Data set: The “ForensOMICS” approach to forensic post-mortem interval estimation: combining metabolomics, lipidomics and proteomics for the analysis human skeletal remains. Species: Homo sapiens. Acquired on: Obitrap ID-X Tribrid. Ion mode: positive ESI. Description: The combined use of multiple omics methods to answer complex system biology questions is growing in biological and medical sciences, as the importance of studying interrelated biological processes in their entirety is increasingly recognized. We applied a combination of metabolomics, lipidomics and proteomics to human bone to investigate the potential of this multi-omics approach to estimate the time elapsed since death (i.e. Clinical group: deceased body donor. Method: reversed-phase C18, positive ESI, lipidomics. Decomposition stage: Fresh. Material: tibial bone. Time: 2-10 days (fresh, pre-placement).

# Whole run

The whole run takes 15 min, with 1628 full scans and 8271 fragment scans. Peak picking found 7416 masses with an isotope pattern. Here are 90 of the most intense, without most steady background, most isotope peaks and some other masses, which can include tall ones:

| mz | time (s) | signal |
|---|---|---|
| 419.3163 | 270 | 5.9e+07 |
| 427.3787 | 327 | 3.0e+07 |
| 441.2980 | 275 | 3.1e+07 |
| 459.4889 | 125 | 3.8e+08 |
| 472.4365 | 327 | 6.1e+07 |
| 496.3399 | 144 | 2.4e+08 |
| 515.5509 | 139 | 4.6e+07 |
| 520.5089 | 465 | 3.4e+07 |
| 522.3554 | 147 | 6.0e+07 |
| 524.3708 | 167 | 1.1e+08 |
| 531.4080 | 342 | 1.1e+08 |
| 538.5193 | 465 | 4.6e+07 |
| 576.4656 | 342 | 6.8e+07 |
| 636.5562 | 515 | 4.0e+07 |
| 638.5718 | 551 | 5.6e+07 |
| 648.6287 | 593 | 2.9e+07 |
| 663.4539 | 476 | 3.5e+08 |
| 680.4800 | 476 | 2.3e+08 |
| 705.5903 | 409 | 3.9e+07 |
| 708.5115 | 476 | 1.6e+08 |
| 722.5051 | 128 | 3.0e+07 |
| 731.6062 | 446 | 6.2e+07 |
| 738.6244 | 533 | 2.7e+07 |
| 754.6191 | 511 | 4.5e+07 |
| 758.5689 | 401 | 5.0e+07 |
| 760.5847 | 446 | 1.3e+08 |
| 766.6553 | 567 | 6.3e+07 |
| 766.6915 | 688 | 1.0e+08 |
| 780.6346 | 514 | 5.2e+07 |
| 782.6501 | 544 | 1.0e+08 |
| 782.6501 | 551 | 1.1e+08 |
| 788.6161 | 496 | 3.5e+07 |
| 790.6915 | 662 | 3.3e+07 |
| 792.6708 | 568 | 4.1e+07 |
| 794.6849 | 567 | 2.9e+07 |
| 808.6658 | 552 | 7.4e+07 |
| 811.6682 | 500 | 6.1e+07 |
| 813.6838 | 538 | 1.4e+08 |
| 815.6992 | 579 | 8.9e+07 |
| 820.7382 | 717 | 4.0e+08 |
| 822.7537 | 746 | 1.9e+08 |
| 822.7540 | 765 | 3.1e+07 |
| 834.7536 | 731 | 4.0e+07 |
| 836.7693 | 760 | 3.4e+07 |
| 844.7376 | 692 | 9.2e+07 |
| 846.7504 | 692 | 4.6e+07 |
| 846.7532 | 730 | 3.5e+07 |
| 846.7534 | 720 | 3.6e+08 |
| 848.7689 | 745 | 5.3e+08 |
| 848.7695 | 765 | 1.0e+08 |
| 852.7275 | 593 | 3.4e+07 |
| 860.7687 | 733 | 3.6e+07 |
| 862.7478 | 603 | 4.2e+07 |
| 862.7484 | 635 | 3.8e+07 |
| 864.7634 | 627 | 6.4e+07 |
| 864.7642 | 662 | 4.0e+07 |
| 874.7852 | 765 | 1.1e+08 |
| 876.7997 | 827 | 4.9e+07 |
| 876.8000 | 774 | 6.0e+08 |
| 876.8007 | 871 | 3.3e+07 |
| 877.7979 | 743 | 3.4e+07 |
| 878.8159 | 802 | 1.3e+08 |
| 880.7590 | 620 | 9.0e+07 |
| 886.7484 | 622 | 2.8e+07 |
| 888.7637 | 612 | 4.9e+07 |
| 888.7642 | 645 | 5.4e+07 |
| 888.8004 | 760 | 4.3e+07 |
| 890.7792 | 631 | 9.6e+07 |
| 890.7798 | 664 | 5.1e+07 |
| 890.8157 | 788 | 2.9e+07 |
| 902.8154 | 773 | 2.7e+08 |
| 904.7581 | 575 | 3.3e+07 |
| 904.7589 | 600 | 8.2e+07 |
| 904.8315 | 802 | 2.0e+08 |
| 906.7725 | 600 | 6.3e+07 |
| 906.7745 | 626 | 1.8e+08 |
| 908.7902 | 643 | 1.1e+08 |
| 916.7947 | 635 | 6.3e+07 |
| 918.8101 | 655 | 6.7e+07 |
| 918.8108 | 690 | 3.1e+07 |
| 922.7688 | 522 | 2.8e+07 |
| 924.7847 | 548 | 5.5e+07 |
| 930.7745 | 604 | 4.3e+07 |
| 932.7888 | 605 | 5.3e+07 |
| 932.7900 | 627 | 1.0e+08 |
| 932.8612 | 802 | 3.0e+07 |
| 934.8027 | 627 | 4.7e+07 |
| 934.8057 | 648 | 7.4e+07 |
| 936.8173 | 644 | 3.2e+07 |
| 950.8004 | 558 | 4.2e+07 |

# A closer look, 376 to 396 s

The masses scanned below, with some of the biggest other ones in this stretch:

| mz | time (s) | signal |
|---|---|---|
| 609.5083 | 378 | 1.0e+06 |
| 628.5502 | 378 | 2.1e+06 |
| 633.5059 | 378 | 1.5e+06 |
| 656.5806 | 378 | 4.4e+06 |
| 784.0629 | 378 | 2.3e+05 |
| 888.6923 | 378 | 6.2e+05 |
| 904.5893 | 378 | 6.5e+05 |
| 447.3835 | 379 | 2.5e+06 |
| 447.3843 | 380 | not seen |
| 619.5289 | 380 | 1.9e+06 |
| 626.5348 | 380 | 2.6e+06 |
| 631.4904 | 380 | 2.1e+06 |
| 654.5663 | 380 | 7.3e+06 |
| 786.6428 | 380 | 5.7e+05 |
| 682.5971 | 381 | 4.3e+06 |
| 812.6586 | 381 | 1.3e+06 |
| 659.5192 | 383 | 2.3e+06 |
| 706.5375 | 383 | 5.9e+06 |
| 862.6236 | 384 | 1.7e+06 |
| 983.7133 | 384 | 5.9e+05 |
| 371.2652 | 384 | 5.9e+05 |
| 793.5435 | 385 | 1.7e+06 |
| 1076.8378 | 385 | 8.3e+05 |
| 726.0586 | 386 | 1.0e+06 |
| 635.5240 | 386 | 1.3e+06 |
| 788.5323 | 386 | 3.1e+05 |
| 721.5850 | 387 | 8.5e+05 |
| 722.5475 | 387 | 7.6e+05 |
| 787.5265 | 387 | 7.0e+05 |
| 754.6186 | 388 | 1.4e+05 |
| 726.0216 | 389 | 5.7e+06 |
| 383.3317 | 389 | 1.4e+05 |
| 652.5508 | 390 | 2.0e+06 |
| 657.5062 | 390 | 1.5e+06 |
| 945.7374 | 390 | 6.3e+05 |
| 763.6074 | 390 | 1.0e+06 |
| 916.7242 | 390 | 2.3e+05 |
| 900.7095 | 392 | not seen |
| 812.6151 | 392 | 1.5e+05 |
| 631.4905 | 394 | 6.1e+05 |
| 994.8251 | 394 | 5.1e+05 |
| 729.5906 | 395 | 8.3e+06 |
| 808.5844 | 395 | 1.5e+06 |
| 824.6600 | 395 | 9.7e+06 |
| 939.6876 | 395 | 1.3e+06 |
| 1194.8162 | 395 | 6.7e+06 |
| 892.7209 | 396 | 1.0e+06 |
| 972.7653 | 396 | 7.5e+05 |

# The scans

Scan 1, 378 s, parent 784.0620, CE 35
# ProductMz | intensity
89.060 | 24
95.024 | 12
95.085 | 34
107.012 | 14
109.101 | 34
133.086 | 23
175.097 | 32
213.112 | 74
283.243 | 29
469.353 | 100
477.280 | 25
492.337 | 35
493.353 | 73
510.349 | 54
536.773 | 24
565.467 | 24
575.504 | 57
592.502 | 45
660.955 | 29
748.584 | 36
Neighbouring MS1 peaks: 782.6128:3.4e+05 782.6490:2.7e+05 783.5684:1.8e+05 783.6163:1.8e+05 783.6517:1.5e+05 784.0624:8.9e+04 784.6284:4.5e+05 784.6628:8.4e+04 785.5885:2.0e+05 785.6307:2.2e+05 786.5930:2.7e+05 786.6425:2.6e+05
Fragments with one fitting formula: 109.101 C8H13+, 95.085 C7H11+, 95.024 C4H3N2O+, 89.060 C4H9O2+. Possible markers: 89.060 (polyethylene glycol unit). The spectrum may be mixed.

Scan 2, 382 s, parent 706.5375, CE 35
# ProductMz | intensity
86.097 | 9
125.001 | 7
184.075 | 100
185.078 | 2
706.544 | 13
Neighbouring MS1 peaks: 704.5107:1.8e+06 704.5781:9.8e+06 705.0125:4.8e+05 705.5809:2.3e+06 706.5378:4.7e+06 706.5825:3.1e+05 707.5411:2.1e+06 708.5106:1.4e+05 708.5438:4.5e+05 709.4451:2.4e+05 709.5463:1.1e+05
Likely formula C38H76NO8P ([M+H]+, ion C38H77NO8P+). Likely class: Glycerophospholipids.
Annotated peaks:
- 86.097 = C5H12N+
- 125.001 = C2H6O4P+
- 706.544 = C38H77NO8P+ precursor

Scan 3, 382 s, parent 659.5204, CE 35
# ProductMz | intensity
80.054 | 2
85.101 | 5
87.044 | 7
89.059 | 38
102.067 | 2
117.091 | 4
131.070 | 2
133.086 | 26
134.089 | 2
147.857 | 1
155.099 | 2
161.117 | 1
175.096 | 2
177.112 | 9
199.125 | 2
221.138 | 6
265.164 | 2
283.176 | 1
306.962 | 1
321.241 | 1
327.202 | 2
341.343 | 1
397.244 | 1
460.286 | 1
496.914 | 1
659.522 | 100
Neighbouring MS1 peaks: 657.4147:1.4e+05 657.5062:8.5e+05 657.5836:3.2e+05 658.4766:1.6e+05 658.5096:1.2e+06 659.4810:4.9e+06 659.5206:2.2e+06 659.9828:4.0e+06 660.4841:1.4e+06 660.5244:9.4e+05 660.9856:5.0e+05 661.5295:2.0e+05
Best ion formula, uncertain: C39H72NaO6+. The spectrum may be mixed.
Annotated peaks:
- 85.101 = C6H13+
- 87.044 = C4H7O2+
- 117.091 = C6H13O2+
- 131.070 = C6H11O3+
- 175.096 = C8H15O4+
- 265.164 = C12H25O6+
- 659.522 = C39H72NaO6+ precursor

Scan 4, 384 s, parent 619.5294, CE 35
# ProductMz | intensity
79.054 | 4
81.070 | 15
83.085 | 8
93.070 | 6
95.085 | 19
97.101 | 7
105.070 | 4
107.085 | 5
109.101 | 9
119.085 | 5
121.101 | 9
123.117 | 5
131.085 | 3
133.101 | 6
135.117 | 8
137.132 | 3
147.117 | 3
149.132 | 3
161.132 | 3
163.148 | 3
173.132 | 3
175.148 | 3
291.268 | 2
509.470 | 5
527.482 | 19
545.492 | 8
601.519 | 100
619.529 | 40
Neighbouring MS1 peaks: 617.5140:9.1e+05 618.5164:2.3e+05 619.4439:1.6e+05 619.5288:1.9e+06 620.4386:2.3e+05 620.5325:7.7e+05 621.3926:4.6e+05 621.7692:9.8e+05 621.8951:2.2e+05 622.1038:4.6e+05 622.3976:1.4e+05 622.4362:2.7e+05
Ion formula C39H71O5+; adduct and structure open.
Annotated peaks:
- 81.070 = C6H9+
- 83.085 = C6H11+
- 93.070 = C7H9+
- 95.085 = C7H11+
- 97.101 = C7H13+
- 107.085 = C8H11+
- 109.101 = C8H13+
- 119.085 = C9H11+
- 121.101 = C9H13+
- 123.117 = C9H15+
- 135.117 = C10H15+
- 509.470 = C36H61O+
- 527.482 = C36H63O2+
- 545.492 = C36H65O3+
- 601.519 = C39H69O4+
- 619.529 = C39H71O5+ precursor

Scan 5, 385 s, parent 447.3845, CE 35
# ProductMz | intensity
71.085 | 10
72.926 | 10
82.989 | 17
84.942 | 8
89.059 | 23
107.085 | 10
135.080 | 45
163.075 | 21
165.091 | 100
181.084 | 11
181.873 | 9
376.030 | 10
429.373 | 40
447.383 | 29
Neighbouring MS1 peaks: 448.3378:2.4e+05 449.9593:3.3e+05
Likely formula C29H50O3 ([M+H]+, ion C29H51O3+). Likely class: Prenol lipids.
Ranked candidates for C29H50O3 [M+H]+:
- Tocopherylquinone, CC1=C(C)C(=O)C(CCC(C)(O)CCCC(C)CCCC(C)CCCC(C)C)=C(C)C1=O 38%
- Cc1c(O)c(C)c2c(c1CO)OC(C)(CCCC(C)CCCC(C)CCCC(C)C)CC2 17%
- CC1=C(C)C2=C(CCC(C)(CCCC(C)CCCC(C)CCCC(C)C)O2)C(C)(O)C1=O 6%
- CC1=C(C)C2(O)OC(C)(CCCC(C)CCCC(C)CCCC(C)C)CCC2=C(C)C1=O 5%
- CCCCCCCCCCCCCCCCC1(C)CCC2=C(C)C(=O)C(C)=C(C)C2(O)O1 5%
- other 29%
Annotated peaks:
- 71.085 = C5H11+
- 107.085 = C8H11+
- 135.080 = C9H11O+
- 163.075 = C10H11O2+
- 165.091 = C10H13O2+
- 429.373 = C29H49O2+
- 447.383 = C29H51O3+ precursor

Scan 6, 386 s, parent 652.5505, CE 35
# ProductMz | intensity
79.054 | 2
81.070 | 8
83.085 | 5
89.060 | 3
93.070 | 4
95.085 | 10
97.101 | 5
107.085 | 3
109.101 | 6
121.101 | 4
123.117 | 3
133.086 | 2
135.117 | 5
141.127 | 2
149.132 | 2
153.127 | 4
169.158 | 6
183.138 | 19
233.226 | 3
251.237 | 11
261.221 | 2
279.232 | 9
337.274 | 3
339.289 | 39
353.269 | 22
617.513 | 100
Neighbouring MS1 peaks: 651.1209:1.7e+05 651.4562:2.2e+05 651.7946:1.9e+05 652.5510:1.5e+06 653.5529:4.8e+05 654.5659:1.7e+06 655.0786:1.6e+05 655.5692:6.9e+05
Ion formula C39H74NO6+; adduct and structure open. Likely class: Glycerolipids.
Annotated peaks:
- 81.070 = C6H9+
- 83.085 = C6H11+
- 93.070 = C7H9+
- 95.085 = C7H11+
- 97.101 = C7H13+
- 109.101 = C8H13+
- 121.101 = C9H13+
- 135.117 = C10H15+
- 153.127 = C10H17O+
- 169.158 = C11H21O+
- 183.138 = C11H19O2+
- 251.237 = C17H31O+
- 279.232 = C18H31O2+
- 339.289 = C21H39O3+
- 353.269 = C21H37O4+
- 617.513 = C39H69O5+

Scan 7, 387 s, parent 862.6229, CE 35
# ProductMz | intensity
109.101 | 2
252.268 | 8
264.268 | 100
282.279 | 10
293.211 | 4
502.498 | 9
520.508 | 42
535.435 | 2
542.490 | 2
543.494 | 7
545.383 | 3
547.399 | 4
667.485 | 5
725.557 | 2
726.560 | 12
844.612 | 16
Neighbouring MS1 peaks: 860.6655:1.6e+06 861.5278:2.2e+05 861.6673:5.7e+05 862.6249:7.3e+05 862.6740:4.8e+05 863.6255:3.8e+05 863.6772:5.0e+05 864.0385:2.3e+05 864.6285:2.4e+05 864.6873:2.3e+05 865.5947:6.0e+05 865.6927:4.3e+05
Level 3: C46H87NO13 | [M+H]+ | Hex2Cer 18:1;O2/16:0 or isomer. Class: dihexosylceramide.
Annotated peaks:
- 252.268 = C17H34N+
- 264.268 = C18H34N+
- 282.279 = C18H36NO+
- 502.498 = C34H64NO+
- 520.508 = C34H66NO2+

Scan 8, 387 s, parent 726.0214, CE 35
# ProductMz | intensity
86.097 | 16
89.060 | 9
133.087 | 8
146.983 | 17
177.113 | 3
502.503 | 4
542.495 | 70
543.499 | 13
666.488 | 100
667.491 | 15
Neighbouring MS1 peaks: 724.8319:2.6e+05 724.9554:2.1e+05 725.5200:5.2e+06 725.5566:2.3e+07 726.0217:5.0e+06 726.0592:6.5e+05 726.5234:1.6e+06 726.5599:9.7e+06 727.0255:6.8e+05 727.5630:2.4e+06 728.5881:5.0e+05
Fragments with one fitting formula: 89.060 C4H9O2+, 86.097 C5H12N+. Possible markers: 86.097 (leucine or isoleucine immonium). The spectrum may be mixed.

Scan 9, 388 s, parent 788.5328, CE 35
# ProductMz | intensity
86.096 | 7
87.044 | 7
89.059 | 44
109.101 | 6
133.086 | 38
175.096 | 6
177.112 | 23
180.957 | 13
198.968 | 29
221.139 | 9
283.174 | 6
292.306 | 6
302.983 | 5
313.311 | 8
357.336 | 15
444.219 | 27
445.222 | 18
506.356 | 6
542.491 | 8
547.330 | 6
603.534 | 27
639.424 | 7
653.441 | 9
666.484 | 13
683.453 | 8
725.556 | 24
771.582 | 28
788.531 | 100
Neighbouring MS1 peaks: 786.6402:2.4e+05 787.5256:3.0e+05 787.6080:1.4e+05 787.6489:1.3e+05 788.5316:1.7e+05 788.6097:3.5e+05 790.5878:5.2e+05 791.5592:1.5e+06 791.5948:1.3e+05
Fragments with one fitting formula: 109.101 C8H13+, 89.059 C4H9O2+, 87.044 C4H7O2+, 86.096 C5H12N+. Possible markers: 89.059 (polyethylene glycol unit), 86.096 (leucine or isoleucine immonium). The spectrum may be mixed.

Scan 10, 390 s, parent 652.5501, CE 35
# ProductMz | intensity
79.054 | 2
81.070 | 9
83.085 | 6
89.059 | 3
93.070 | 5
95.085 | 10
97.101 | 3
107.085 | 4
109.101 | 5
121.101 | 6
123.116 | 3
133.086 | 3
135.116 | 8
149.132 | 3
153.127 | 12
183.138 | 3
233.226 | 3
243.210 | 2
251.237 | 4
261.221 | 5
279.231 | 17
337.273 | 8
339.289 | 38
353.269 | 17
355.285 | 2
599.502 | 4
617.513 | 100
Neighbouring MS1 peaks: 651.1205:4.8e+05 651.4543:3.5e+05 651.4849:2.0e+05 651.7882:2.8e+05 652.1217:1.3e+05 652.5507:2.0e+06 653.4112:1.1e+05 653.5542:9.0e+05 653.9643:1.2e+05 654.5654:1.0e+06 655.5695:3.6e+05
Best ion formula, uncertain: C39H74NO6+.
Annotated peaks:
- 81.070 = C6H9+
- 83.085 = C6H11+
- 93.070 = C7H9+
- 95.085 = C7H11+
- 107.085 = C8H11+
- 109.101 = C8H13+
- 121.101 = C9H13+
- 135.116 = C10H15+
- 153.127 = C10H17O+
- 251.237 = C17H31O+
- 261.221 = C18H29O+
- 279.231 = C18H31O2+
- 337.273 = C21H37O3+
- 339.289 = C21H39O3+
- 353.269 = C21H37O4+
- 617.513 = C39H69O5+

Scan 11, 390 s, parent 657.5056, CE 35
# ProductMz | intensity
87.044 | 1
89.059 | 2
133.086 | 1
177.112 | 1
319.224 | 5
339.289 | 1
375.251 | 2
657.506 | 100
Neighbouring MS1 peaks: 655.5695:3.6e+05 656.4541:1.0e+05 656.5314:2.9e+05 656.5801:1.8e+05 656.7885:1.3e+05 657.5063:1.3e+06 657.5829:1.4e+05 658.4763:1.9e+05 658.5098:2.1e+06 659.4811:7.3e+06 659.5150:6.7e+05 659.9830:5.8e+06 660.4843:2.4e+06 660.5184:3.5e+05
Fragments with one fitting formula: 89.059 C4H9O2+, 87.044 C4H7O2+. Possible markers: 89.059 (polyethylene glycol unit).

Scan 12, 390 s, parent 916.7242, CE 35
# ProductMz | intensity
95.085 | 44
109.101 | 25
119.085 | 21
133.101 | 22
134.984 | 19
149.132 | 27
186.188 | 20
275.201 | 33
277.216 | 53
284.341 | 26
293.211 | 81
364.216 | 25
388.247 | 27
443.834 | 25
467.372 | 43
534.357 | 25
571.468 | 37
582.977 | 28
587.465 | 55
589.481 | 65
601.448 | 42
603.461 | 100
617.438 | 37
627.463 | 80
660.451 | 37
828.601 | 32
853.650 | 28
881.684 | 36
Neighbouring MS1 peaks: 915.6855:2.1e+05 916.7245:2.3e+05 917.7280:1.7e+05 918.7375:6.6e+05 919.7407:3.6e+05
Best ion formula, uncertain: C55H98NO9+. This scan alone may not settle the call.
Annotated peaks:
- 95.085 = C7H11+
- 109.101 = C8H13+
- 119.085 = C9H11+
- 149.132 = C11H17+
- 275.201 = C18H27O2+
- 277.216 = C18H29O2+
- 293.211 = C18H29O3+
- 364.216 = C28H28+•
- 388.247 = C23H34NO4+
- 467.372 = C28H51O5+
- 587.465 = C37H63O5+
- 589.481 = C37H65O5+
- 603.461 = C37H63O6+
- 617.438 = C37H61O7+
- 627.463 = C39H63O6+
- 853.650 = C53H89O8+
- 881.684 = C55H93O8+

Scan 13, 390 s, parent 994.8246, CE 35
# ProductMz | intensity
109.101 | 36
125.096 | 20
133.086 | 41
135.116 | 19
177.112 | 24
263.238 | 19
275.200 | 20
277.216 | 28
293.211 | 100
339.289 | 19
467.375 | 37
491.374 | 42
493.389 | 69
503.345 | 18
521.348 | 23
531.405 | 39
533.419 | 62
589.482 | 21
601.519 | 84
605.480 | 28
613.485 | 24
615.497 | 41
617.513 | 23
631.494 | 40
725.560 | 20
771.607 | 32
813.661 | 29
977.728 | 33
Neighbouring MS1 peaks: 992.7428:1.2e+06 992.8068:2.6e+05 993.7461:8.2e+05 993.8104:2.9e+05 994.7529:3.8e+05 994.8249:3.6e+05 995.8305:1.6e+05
Fragments with one fitting formula: 135.116 C10H15+, 125.096 C8H13O+, 109.101 C8H13+. The spectrum may be mixed.

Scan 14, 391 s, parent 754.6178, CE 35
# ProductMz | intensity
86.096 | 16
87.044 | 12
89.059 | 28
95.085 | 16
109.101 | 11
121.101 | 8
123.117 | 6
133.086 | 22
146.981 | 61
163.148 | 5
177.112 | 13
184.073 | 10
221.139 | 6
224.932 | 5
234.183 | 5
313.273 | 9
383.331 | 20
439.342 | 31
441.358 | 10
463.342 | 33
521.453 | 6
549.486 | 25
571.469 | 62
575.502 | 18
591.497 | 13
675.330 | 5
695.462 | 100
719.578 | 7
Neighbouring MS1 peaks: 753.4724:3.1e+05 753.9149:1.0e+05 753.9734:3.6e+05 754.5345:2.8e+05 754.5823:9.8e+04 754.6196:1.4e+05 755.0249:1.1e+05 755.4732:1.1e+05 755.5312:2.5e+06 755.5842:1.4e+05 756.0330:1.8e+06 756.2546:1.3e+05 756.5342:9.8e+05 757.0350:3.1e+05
Best ion formula, uncertain: C44H84NO8+. This scan alone may not settle the call. The spectrum may be mixed.

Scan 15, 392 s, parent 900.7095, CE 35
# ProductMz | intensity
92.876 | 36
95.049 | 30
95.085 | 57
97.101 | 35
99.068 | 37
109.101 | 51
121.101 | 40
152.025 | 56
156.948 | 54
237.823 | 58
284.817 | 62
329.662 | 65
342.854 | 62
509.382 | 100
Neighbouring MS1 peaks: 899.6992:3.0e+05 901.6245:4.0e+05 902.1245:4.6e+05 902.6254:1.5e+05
Best ion formula, uncertain: C58H94NO6+. This scan alone may not settle the call.
Annotated peaks:
- 95.049 = C6H7O+
- 95.085 = C7H11+
- 97.101 = C7H13+
- 109.101 = C8H13+
- 121.101 = C9H13+
- 509.382 = C30H53O6+

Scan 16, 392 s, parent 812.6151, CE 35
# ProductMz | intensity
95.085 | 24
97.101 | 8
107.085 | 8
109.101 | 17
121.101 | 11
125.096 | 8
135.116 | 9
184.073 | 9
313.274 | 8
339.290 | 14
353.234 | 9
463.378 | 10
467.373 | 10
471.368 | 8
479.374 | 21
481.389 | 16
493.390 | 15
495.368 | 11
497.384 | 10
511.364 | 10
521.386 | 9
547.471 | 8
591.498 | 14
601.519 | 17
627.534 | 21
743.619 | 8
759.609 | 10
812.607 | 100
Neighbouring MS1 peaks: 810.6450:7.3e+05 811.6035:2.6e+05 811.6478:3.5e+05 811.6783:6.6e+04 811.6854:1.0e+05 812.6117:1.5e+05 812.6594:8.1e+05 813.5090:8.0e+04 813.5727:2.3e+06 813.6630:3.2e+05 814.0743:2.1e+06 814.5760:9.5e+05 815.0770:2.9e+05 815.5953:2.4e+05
Fragments with one fitting formula: 135.116 C10H15+, 125.096 C8H13O+, 121.101 C9H13+, 109.101 C8H13+, 107.085 C8H11+, 97.101 C7H13+, 95.085 C7H11+. The spectrum may be mixed.

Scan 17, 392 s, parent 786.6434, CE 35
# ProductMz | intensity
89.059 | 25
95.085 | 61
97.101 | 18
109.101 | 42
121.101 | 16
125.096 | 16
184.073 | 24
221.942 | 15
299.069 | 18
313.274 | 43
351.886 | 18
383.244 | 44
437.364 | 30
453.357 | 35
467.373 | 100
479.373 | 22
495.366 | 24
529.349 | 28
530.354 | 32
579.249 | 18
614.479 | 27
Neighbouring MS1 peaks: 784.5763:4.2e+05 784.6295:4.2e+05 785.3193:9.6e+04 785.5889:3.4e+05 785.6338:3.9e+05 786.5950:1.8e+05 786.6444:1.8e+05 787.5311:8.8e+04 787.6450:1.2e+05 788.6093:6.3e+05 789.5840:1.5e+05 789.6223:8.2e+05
Fragments with one fitting formula: 125.096 C8H13O+, 121.101 C9H13+, 109.101 C8H13+, 97.101 C7H13+, 95.085 C7H11+, 89.059 C4H9O2+. Possible markers: 89.059 (polyethylene glycol unit). The spectrum may be mixed.

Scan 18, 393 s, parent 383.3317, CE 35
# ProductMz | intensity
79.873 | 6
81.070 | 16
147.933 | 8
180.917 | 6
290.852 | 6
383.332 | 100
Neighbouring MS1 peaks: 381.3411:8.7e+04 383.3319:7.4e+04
Ion formula C27H43O+; adduct and structure open. This scan alone may not settle the call.

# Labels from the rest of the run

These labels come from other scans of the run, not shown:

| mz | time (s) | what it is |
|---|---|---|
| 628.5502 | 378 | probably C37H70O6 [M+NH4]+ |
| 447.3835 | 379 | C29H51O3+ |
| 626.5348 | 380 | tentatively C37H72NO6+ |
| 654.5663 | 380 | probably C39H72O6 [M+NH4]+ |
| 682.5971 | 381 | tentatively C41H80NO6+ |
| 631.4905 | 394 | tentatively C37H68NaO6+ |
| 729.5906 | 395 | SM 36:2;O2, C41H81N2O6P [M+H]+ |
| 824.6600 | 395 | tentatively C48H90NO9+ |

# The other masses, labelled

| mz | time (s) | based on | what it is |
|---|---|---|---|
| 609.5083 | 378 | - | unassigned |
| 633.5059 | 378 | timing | probably [M+Na]+ of the molecule that gives 628.5502 (C37H70O6) |
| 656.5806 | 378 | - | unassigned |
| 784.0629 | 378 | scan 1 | unassigned |
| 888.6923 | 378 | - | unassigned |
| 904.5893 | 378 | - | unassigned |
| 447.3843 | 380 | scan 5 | probably C29H50O3 [M+H]+ (not in the survey scan, so doubtful) |
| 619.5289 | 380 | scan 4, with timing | probably [M+H-H2O]+ of the molecule that gives 654.5663 (C39H72O6) |
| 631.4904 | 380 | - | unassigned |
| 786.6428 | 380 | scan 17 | unassigned |
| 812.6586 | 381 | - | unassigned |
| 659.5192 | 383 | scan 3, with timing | probably [M+Na]+ of the molecule that gives 654.5663 (C39H72O6) |
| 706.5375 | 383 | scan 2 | probably C38H76NO8P [M+H]+ |
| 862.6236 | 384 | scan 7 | tentatively Hex2Cer 18:1;O2/16:0 or an isomer, C46H87NO13 [M+H]+ |
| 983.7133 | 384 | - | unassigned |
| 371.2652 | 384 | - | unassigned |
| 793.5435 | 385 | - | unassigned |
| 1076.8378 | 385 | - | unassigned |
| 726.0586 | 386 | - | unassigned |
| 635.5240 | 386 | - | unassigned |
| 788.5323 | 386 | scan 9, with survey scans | probably an isotope peak of 787.5265 |
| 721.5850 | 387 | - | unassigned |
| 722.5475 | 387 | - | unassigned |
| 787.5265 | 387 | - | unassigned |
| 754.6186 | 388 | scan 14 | tentatively C44H84NO8+ (the spectrum may be mixed) |
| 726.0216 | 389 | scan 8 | unassigned |
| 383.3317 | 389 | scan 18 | probably C27H43O+ |
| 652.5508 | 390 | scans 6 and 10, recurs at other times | C39H74NO6+ (perhaps background, or a peak's tail) |
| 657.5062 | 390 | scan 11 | unassigned |
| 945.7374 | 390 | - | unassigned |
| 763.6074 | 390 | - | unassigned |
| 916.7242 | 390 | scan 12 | tentatively C55H98NO9+ |
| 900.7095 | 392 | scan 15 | tentatively C58H94NO6+ (not in the survey scan, so doubtful) |
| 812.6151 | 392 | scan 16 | unassigned |
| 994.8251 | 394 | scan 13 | unassigned |
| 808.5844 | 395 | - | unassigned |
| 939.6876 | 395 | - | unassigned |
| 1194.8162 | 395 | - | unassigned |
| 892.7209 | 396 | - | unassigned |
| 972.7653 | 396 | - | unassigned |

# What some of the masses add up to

- At 378 s, 2 masses probably come from one molecule, C37H70O6: 628.5502 [M+NH4]+ and 633.5059 [M+Na]+.
- At 380 s, 3 masses probably come from one molecule, C39H72O6: 654.5663 [M+NH4]+, 659.5192 [M+Na]+ and 619.5289 [M+H-H2O]+.